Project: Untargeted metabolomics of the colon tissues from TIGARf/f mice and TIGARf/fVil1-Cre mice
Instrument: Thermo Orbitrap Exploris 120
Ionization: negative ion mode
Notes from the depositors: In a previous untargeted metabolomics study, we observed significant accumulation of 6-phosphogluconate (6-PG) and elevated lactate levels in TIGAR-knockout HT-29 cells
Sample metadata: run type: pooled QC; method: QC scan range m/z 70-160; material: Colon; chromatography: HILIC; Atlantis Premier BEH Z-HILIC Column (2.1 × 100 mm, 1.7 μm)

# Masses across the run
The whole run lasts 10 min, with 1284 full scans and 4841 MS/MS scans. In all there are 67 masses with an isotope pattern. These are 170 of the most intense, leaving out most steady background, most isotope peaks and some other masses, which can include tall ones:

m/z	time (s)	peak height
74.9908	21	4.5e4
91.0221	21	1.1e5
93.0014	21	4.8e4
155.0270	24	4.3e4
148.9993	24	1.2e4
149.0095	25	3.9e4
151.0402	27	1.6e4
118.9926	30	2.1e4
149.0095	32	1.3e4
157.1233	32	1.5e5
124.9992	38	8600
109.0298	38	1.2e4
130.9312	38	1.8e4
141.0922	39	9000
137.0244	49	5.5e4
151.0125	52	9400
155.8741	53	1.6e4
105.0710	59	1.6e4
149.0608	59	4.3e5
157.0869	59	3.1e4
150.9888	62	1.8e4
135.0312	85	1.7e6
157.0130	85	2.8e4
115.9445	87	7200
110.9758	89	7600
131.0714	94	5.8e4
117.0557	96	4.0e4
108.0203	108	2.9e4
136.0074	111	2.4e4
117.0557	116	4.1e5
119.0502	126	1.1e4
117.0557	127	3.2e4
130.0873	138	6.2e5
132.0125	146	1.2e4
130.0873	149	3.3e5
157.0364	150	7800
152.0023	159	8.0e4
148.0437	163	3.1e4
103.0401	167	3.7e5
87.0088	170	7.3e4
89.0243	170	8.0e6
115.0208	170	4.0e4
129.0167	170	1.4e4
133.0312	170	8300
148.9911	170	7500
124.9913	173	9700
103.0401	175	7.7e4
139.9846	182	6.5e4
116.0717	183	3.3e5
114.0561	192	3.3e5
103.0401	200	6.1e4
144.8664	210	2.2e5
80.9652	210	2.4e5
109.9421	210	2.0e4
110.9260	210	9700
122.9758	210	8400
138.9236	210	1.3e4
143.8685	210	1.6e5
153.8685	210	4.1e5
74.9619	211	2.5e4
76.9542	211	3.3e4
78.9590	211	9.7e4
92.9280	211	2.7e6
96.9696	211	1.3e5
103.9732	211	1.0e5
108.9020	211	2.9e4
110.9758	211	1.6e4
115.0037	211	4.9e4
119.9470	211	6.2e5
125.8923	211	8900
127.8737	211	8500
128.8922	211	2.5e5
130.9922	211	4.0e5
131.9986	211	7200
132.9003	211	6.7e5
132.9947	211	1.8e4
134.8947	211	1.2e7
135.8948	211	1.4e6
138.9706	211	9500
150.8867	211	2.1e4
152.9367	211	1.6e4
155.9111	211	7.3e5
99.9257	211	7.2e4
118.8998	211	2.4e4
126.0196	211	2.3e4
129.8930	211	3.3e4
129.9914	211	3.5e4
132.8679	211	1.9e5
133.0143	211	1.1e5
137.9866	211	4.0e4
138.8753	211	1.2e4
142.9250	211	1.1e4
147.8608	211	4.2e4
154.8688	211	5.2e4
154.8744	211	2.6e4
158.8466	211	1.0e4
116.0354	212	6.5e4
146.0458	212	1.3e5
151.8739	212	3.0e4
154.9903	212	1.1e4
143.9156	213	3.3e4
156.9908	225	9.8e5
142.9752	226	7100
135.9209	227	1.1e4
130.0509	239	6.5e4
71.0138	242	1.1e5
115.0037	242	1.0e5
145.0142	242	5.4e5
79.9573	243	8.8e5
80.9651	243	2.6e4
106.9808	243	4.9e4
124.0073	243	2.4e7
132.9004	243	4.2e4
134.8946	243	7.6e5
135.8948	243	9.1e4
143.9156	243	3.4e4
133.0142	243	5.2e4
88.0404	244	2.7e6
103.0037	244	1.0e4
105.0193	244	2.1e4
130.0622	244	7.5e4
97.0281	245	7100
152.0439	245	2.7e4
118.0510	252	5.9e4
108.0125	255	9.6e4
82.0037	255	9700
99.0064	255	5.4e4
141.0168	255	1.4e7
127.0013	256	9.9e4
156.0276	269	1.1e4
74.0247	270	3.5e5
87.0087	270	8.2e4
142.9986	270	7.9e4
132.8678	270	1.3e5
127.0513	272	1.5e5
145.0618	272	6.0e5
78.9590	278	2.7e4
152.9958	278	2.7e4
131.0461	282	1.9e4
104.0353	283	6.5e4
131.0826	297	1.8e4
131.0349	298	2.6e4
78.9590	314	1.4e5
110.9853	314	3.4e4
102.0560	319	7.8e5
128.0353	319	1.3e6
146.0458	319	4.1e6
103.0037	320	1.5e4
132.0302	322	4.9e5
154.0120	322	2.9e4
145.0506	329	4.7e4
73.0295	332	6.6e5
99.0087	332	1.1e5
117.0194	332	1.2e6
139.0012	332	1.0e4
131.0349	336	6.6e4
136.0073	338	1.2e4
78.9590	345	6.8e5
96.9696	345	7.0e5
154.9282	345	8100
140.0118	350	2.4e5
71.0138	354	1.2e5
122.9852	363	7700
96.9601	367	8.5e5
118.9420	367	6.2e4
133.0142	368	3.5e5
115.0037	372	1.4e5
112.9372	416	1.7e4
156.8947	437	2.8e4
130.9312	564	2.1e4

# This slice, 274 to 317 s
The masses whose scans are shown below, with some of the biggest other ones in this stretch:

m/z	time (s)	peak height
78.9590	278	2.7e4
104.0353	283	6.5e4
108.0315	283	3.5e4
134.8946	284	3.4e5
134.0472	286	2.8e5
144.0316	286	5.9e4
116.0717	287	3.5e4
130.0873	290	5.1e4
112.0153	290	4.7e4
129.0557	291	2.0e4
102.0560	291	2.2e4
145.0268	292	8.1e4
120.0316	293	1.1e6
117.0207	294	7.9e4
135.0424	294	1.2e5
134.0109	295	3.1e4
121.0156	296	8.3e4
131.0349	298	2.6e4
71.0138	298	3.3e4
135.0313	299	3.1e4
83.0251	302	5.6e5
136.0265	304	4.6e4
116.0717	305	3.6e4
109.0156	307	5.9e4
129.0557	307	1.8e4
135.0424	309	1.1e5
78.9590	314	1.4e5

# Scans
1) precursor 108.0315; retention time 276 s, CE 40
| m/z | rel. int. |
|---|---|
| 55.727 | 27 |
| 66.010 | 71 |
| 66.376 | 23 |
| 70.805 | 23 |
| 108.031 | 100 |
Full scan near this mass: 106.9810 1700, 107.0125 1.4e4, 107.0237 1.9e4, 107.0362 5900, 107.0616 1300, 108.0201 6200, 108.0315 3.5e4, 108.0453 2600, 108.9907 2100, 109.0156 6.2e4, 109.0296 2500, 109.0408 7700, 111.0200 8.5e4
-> Ion formula C3H2N5-; adduct and structure open. May be an in-source fragment.

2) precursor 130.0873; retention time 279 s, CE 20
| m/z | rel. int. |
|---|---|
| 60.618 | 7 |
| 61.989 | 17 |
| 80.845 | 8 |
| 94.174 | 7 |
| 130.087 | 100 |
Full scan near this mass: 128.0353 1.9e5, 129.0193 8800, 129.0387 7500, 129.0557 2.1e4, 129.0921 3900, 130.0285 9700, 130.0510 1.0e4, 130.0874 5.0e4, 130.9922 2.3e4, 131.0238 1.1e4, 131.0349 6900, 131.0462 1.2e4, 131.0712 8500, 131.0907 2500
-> Tentative composition C6H12NO2-. A better scan would help confirm this.

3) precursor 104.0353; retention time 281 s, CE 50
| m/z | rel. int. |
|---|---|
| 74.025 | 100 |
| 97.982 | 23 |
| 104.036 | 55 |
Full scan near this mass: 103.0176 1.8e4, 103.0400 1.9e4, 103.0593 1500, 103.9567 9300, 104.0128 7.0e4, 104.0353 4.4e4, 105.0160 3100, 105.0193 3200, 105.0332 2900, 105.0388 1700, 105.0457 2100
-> Likely formula C3H7NO3 ([M-H]-, ion C3H6NO3-). A better scan would help confirm this. The spectrum may be mixed.
Ranked candidates for C3H7NO3 [M-H]-: 0.23 SERINE, NC(CO)C(=O)O; 0.03 2,3-dihydroxypropanamide, NC(=O)C(O)CO; 0.74 not listed
Assigned peaks: 74.025 C2H4NO2-; 104.036 precursor

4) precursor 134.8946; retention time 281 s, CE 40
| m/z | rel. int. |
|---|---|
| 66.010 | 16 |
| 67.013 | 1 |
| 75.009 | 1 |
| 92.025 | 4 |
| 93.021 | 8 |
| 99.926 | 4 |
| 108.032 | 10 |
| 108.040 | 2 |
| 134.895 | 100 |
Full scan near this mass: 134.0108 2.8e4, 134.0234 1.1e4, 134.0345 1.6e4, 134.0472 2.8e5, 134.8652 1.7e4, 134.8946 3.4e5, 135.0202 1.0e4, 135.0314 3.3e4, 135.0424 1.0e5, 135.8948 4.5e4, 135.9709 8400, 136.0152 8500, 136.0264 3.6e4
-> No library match. No formula scored well.

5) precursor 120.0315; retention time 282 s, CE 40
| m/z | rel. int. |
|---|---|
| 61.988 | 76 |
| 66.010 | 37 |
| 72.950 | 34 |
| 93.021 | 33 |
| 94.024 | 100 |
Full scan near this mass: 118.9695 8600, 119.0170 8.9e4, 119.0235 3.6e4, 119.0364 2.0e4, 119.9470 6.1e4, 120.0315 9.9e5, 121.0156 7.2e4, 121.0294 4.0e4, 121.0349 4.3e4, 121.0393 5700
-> Tentative composition C4H2N5-. A better scan would help confirm this. Some main peaks are unassigned, so the spectrum may be mixed.

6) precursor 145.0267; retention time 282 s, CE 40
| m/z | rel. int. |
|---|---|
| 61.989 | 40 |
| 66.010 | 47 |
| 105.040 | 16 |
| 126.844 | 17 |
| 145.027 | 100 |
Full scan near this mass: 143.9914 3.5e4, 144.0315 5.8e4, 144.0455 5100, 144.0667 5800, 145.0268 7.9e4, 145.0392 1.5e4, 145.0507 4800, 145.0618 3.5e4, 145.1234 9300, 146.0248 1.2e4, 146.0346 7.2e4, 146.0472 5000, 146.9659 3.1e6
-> Ion formula C5HN6-; adduct and structure open. A better scan would help confirm this. The spectrum may be mixed.

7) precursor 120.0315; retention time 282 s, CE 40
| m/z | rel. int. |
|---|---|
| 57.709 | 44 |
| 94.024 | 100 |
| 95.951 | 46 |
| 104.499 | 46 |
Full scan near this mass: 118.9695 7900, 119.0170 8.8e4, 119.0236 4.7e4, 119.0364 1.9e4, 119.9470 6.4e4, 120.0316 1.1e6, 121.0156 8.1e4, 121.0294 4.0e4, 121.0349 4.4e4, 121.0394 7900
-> Tentative composition C4H2N5-. A better scan would help confirm this. Some main peaks are unassigned, so the spectrum may be mixed.

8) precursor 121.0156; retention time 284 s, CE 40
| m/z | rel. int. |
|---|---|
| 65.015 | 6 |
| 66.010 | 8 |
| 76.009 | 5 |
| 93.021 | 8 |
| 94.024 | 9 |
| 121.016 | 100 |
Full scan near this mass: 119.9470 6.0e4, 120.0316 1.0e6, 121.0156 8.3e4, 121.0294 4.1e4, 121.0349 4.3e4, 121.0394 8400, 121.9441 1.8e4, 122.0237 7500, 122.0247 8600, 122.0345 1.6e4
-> Tentative composition C4HN4O-. The spectrum may be mixed.
Assigned peaks: 65.015 C3HN2-; 121.016 precursor

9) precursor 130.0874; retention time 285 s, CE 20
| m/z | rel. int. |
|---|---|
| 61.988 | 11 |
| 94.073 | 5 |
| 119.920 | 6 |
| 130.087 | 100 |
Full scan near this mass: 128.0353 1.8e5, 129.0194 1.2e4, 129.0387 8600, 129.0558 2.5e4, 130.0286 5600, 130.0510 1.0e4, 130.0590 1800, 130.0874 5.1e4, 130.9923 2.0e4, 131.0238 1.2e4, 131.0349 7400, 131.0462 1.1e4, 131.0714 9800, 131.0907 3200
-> Tentative composition C6H12NO2-.

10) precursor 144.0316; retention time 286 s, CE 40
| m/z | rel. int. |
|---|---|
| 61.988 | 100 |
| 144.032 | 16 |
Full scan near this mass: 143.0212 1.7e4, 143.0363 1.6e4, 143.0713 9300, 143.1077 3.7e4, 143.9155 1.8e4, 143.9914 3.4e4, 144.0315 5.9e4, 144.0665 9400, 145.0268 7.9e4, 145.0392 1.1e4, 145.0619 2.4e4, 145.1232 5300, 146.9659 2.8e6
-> Tentative composition C6H2N5-. Some main peaks are unassigned, so the spectrum may be mixed. The spectrum may be mixed.

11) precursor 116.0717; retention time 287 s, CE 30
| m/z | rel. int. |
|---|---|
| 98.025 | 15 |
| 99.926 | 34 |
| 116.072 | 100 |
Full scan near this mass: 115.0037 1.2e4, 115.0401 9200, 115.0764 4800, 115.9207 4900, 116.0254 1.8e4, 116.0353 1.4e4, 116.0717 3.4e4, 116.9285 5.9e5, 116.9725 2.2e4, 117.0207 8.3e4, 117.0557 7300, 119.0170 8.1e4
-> Likely formula C5H11NO2 ([M-H]-, ion C5H10NO2-). The spectrum may be mixed.

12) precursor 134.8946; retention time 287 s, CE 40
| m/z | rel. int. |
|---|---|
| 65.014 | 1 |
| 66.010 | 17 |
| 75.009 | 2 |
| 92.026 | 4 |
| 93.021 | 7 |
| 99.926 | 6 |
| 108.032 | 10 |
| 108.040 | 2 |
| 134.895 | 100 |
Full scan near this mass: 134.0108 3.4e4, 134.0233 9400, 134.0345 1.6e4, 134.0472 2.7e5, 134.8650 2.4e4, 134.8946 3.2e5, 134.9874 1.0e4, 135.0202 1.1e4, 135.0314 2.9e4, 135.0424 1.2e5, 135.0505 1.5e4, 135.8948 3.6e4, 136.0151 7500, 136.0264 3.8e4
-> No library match. No formula scored well.

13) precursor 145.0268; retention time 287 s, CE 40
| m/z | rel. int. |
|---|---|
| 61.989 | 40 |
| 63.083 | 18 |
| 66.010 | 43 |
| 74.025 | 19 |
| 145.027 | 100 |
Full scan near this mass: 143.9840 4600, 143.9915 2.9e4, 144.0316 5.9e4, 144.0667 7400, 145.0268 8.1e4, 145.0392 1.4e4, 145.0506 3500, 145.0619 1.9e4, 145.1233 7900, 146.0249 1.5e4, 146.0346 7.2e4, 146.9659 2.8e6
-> Ion formula C5HN6-; adduct and structure open. A better scan would help confirm this.

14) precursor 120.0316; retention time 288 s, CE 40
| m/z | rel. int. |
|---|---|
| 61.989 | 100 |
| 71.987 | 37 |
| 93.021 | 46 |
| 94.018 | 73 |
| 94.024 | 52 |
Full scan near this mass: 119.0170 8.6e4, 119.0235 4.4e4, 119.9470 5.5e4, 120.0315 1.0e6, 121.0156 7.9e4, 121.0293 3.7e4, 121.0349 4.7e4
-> Tentative composition C4H2N5-. Some main peaks are unassigned, so the spectrum may be mixed.

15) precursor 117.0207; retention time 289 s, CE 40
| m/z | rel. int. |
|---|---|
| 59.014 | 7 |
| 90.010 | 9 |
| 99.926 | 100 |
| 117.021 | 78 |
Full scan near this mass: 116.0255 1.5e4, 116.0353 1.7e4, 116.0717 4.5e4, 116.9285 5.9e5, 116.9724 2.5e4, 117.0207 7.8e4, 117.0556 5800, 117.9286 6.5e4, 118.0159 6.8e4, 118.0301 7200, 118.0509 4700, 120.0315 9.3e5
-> Likely inorganic or metal-containing ion. A better scan would help confirm this. The spectrum may be mixed.

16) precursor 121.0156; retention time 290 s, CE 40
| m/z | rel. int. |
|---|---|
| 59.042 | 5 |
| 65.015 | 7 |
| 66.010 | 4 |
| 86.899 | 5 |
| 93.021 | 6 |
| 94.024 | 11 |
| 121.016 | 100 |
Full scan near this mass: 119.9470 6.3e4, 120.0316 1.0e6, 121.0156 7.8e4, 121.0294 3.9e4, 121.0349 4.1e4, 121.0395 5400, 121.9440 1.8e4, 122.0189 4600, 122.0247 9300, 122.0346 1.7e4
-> Tentative composition C4HN4O-. A better scan would help confirm this. The spectrum may be mixed.

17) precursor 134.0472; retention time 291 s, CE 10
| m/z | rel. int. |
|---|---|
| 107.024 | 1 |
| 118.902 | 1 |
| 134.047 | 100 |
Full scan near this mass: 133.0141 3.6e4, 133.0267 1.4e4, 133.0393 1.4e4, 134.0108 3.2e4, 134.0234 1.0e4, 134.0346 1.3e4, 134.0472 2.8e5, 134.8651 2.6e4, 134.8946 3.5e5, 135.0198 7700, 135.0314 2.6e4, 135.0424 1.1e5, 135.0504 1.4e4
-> Ion formula C5H4N5-; adduct and structure open. A better scan would help confirm this.

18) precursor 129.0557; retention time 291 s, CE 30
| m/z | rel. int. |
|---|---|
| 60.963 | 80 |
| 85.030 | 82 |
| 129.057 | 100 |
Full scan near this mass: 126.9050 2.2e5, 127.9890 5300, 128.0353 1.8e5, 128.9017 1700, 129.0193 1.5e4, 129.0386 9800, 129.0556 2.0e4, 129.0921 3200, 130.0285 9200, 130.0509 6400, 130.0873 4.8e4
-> Ion formula C6H9O3-; adduct and structure open. A better scan would help confirm this. The spectrum may be mixed.
Assigned peaks: 85.030 C4H5O2-; 129.057 precursor

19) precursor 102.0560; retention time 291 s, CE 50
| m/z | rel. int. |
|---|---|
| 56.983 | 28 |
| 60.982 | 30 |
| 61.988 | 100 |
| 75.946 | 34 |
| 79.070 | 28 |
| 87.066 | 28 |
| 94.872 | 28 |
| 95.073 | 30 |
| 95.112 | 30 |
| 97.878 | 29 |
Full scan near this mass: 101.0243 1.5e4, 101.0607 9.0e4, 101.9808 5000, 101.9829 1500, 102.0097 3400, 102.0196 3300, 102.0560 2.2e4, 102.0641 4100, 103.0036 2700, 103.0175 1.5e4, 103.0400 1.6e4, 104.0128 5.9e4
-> Tentative composition C4H8NO2-. Some main peaks are unassigned, so the spectrum may be mixed.

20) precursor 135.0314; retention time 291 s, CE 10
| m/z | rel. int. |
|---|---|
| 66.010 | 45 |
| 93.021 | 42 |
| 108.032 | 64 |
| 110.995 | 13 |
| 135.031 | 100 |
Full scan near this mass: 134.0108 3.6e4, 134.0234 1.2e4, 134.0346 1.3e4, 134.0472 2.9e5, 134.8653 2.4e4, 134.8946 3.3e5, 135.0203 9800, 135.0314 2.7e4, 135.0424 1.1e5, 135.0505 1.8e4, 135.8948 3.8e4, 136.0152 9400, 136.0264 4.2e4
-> Ion formula C5H3N4O-; adduct and structure open. The spectrum may be mixed.

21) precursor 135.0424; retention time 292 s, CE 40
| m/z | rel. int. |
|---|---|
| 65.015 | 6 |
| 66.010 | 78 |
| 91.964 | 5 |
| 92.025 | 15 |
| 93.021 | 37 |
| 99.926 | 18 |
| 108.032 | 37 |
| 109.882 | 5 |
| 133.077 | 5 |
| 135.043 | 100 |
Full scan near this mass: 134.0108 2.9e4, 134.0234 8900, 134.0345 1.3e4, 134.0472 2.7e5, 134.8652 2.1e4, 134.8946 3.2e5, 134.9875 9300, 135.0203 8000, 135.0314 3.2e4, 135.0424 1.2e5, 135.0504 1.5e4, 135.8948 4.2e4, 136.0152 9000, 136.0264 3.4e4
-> Likely formula C4H4N6 ([M-H]-, ion C4H3N6-).

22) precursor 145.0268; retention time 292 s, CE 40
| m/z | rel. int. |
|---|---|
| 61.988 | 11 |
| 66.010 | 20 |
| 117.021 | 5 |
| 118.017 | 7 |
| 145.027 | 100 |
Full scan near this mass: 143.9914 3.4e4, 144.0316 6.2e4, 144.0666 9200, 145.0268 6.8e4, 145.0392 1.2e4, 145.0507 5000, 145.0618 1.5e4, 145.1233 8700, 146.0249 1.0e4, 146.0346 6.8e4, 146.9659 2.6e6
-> Ion formula C5HN6-; adduct and structure open.

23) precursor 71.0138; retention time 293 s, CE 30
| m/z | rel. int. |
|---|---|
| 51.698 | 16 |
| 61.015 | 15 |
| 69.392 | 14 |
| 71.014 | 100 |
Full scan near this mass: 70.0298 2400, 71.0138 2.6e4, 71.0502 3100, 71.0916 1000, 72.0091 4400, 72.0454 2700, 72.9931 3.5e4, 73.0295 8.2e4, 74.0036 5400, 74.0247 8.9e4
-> Ion formula C3H3O2-; adduct and structure open. May be an in-source fragment.

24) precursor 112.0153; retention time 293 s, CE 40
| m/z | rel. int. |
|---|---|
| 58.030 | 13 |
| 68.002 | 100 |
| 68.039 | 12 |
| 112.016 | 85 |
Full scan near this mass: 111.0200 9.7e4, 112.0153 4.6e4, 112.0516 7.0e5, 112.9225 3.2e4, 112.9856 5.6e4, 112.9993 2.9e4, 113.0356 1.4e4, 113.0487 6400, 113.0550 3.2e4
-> Likely formula C3H3N3O2 ([M-H]-, ion C3H2N3O2-). The spectrum may be mixed.
Ranked candidates for C3H3N3O2 [M-H]-: 0.26 Nitroimidazole, O=[N+]([O-])c1ncc[nH]1; 0.03 5-nitro-1H-imidazole, O=[N+]([O-])c1cnc[nH]1; 0.71 not listed
Assigned peaks: 68.002 C2N2O-•; 112.016 precursor

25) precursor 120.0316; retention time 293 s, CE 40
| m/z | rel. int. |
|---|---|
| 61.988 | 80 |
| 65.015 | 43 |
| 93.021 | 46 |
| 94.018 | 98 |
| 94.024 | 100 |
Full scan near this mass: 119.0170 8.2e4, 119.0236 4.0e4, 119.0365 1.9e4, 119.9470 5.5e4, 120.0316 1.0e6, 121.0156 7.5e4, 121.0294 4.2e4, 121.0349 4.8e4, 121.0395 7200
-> Tentative composition C4H2N5-. Some main peaks are unassigned, so the spectrum may be mixed.

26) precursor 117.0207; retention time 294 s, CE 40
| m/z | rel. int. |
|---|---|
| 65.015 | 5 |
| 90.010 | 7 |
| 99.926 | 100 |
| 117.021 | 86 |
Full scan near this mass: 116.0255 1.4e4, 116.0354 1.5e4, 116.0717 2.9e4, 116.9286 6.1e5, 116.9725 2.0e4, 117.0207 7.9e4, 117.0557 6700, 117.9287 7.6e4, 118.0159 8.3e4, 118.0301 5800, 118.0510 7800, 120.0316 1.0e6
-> Likely inorganic or metal-containing ion. A better scan would help confirm this. The spectrum may be mixed.

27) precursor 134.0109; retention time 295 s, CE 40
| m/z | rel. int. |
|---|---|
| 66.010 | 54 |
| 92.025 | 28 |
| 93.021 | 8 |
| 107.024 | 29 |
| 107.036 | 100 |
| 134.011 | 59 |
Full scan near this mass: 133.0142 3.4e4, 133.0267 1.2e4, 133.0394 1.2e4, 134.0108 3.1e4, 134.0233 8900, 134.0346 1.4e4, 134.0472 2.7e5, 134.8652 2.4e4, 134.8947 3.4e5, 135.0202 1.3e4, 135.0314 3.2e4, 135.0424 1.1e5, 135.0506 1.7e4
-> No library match. No formula scored well. The spectrum may be mixed.

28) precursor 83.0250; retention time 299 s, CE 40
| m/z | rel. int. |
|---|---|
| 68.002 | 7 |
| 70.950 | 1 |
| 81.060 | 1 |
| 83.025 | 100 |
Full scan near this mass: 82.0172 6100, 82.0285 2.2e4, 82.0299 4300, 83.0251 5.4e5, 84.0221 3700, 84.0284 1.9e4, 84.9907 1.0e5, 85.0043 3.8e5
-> Likely formula C3H4N2O ([M-H]-, ion C3H3N2O-).
Ranked candidates for C3H4N2O [M-H]-: 0.14 1,3-Dihydroimidazol-2-one, O=c1[nH]cc[nH]1; 0.86 not listed
Assigned peaks: 68.002 C2N2O-•; 83.025 precursor

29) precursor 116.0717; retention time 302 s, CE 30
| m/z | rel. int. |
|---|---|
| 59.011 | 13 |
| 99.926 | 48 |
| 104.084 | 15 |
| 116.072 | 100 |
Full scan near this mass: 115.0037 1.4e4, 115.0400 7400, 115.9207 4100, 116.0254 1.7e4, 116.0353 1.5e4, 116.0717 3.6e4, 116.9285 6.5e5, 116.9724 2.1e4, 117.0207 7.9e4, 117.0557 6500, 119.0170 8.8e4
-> Tentative composition C5H10NO2-. The spectrum may be mixed.

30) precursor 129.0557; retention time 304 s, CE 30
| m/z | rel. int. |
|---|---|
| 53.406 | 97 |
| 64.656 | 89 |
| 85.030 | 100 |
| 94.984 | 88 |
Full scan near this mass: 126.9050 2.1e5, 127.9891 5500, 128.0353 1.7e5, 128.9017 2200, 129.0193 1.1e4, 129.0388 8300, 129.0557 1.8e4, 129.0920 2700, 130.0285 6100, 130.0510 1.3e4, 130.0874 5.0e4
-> Ion formula C6H9O3-; adduct and structure open. A better scan would help confirm this. Some main peaks are unassigned, so the spectrum may be mixed. The spectrum may be mixed.

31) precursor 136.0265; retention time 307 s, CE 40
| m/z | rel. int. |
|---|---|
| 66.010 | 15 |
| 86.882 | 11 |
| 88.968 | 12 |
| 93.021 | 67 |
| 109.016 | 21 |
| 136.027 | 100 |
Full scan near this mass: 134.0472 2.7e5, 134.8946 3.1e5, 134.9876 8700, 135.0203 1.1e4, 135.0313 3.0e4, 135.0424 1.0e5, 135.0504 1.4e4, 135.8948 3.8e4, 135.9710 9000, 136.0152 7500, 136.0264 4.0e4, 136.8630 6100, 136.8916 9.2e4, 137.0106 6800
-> Likely formula C4H3N5O ([M-H]-, ion C4H2N5O-).

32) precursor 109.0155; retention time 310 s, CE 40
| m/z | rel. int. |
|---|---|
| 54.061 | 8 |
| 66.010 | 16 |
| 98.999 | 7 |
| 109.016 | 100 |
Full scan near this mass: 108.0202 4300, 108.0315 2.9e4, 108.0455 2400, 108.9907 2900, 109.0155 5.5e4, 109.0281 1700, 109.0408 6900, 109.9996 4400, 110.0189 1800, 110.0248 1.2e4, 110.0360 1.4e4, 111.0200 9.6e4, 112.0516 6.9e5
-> Likely formula C3H2N4O ([M-H]-, ion C3HN4O-).

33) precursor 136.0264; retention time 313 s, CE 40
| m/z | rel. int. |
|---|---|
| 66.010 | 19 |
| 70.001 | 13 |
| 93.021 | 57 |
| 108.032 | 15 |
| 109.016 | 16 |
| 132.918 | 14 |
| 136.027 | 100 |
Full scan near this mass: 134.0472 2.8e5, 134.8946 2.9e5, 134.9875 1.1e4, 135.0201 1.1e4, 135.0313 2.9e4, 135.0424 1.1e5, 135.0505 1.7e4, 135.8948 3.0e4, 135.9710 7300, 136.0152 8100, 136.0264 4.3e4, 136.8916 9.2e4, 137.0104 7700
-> Likely formula C4H3N5O ([M-H]-, ion C4H2N5O-).

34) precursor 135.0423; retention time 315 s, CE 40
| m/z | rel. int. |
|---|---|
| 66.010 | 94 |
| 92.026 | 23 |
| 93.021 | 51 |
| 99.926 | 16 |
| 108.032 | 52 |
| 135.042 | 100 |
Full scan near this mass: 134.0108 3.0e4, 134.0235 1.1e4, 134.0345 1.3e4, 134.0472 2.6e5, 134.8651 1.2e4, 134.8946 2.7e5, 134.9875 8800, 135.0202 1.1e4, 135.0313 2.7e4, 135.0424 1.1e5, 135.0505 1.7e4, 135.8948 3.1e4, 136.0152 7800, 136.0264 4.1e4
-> Likely formula C4H4N6 ([M-H]-, ion C4H3N6-).
Ranked candidates for C4H4N6 [M-H]-: 0.05 [1,2,4]triazolo[1,5-a][1,3,5]triazin-7-amine, Nc1ncnc2ncnn12; 0.05 4,6-diamino-1,3,5-triazine-2-carbonitrile, N#Cc1nc(N)nc(N)n1; 0.03 N=c1nc2nc[nH]nc-2[nH]1 (in silico); 0.87 not listed

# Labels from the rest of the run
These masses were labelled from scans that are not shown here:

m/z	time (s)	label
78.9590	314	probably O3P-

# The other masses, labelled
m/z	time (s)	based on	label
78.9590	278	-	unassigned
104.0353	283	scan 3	probably C3H7NO3 [M-H]- (the spectrum may be mixed)
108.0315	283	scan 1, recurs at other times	probably C3H2N5- (perhaps background, or a peak's tail)
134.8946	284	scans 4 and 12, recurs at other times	unassigned (perhaps background, or a peak's tail)
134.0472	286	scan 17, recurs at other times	probably C5H4N5- (perhaps background, or a peak's tail)
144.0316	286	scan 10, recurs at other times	tentatively C6H2N5- (the spectrum may be mixed) (perhaps background, or a peak's tail)
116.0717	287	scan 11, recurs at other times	probably C5H11NO2 [M-H]- (the spectrum may be mixed) (perhaps background, or a peak's tail)
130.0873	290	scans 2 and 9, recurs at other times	tentatively C6H12NO2- (perhaps background, or a peak's tail)
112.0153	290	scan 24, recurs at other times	probably C3H3N3O2 [M-H]- (the spectrum may be mixed) (perhaps background, or a peak's tail)
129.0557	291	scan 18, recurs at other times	probably C6H9O3- (the spectrum may be mixed) (perhaps background, or a peak's tail)
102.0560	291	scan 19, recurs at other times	tentatively C4H8NO2- (the spectrum may be mixed) (perhaps background, or a peak's tail)
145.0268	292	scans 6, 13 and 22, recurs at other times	probably C5HN6- (the spectrum may be mixed) (perhaps background, or a peak's tail)
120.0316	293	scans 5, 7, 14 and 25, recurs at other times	tentatively C4H2N5- (the spectrum may be mixed) (perhaps background, or a peak's tail)
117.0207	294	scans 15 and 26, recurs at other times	probably an inorganic or metal-containing ion (perhaps background, or a peak's tail)
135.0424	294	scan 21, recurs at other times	probably C4H4N6 [M-H]- (perhaps background, or a peak's tail)
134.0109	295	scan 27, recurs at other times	unassigned (perhaps background, or a peak's tail)
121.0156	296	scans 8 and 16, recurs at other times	tentatively C4HN4O- (the spectrum may be mixed) (perhaps background, or a peak's tail)
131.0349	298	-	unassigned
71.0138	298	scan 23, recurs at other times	probably C3H3O2- (perhaps background, or a peak's tail)
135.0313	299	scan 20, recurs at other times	C5H3N4O- (the spectrum may be mixed) (perhaps background, or a peak's tail)
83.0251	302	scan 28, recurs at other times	probably C3H4N2O [M-H]- (perhaps background, or a peak's tail)
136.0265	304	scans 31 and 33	probably C4H3N5O [M-H]-
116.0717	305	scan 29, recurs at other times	tentatively C5H10NO2- (the spectrum may be mixed) (perhaps background, or a peak's tail)
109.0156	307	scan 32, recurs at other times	probably C3H2N4O [M-H]- (perhaps background, or a peak's tail)
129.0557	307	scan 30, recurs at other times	probably C6H9O3- (the spectrum may be mixed) (perhaps background, or a peak's tail)
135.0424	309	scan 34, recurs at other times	probably C4H4N6 [M-H]- (perhaps background, or a peak's tail)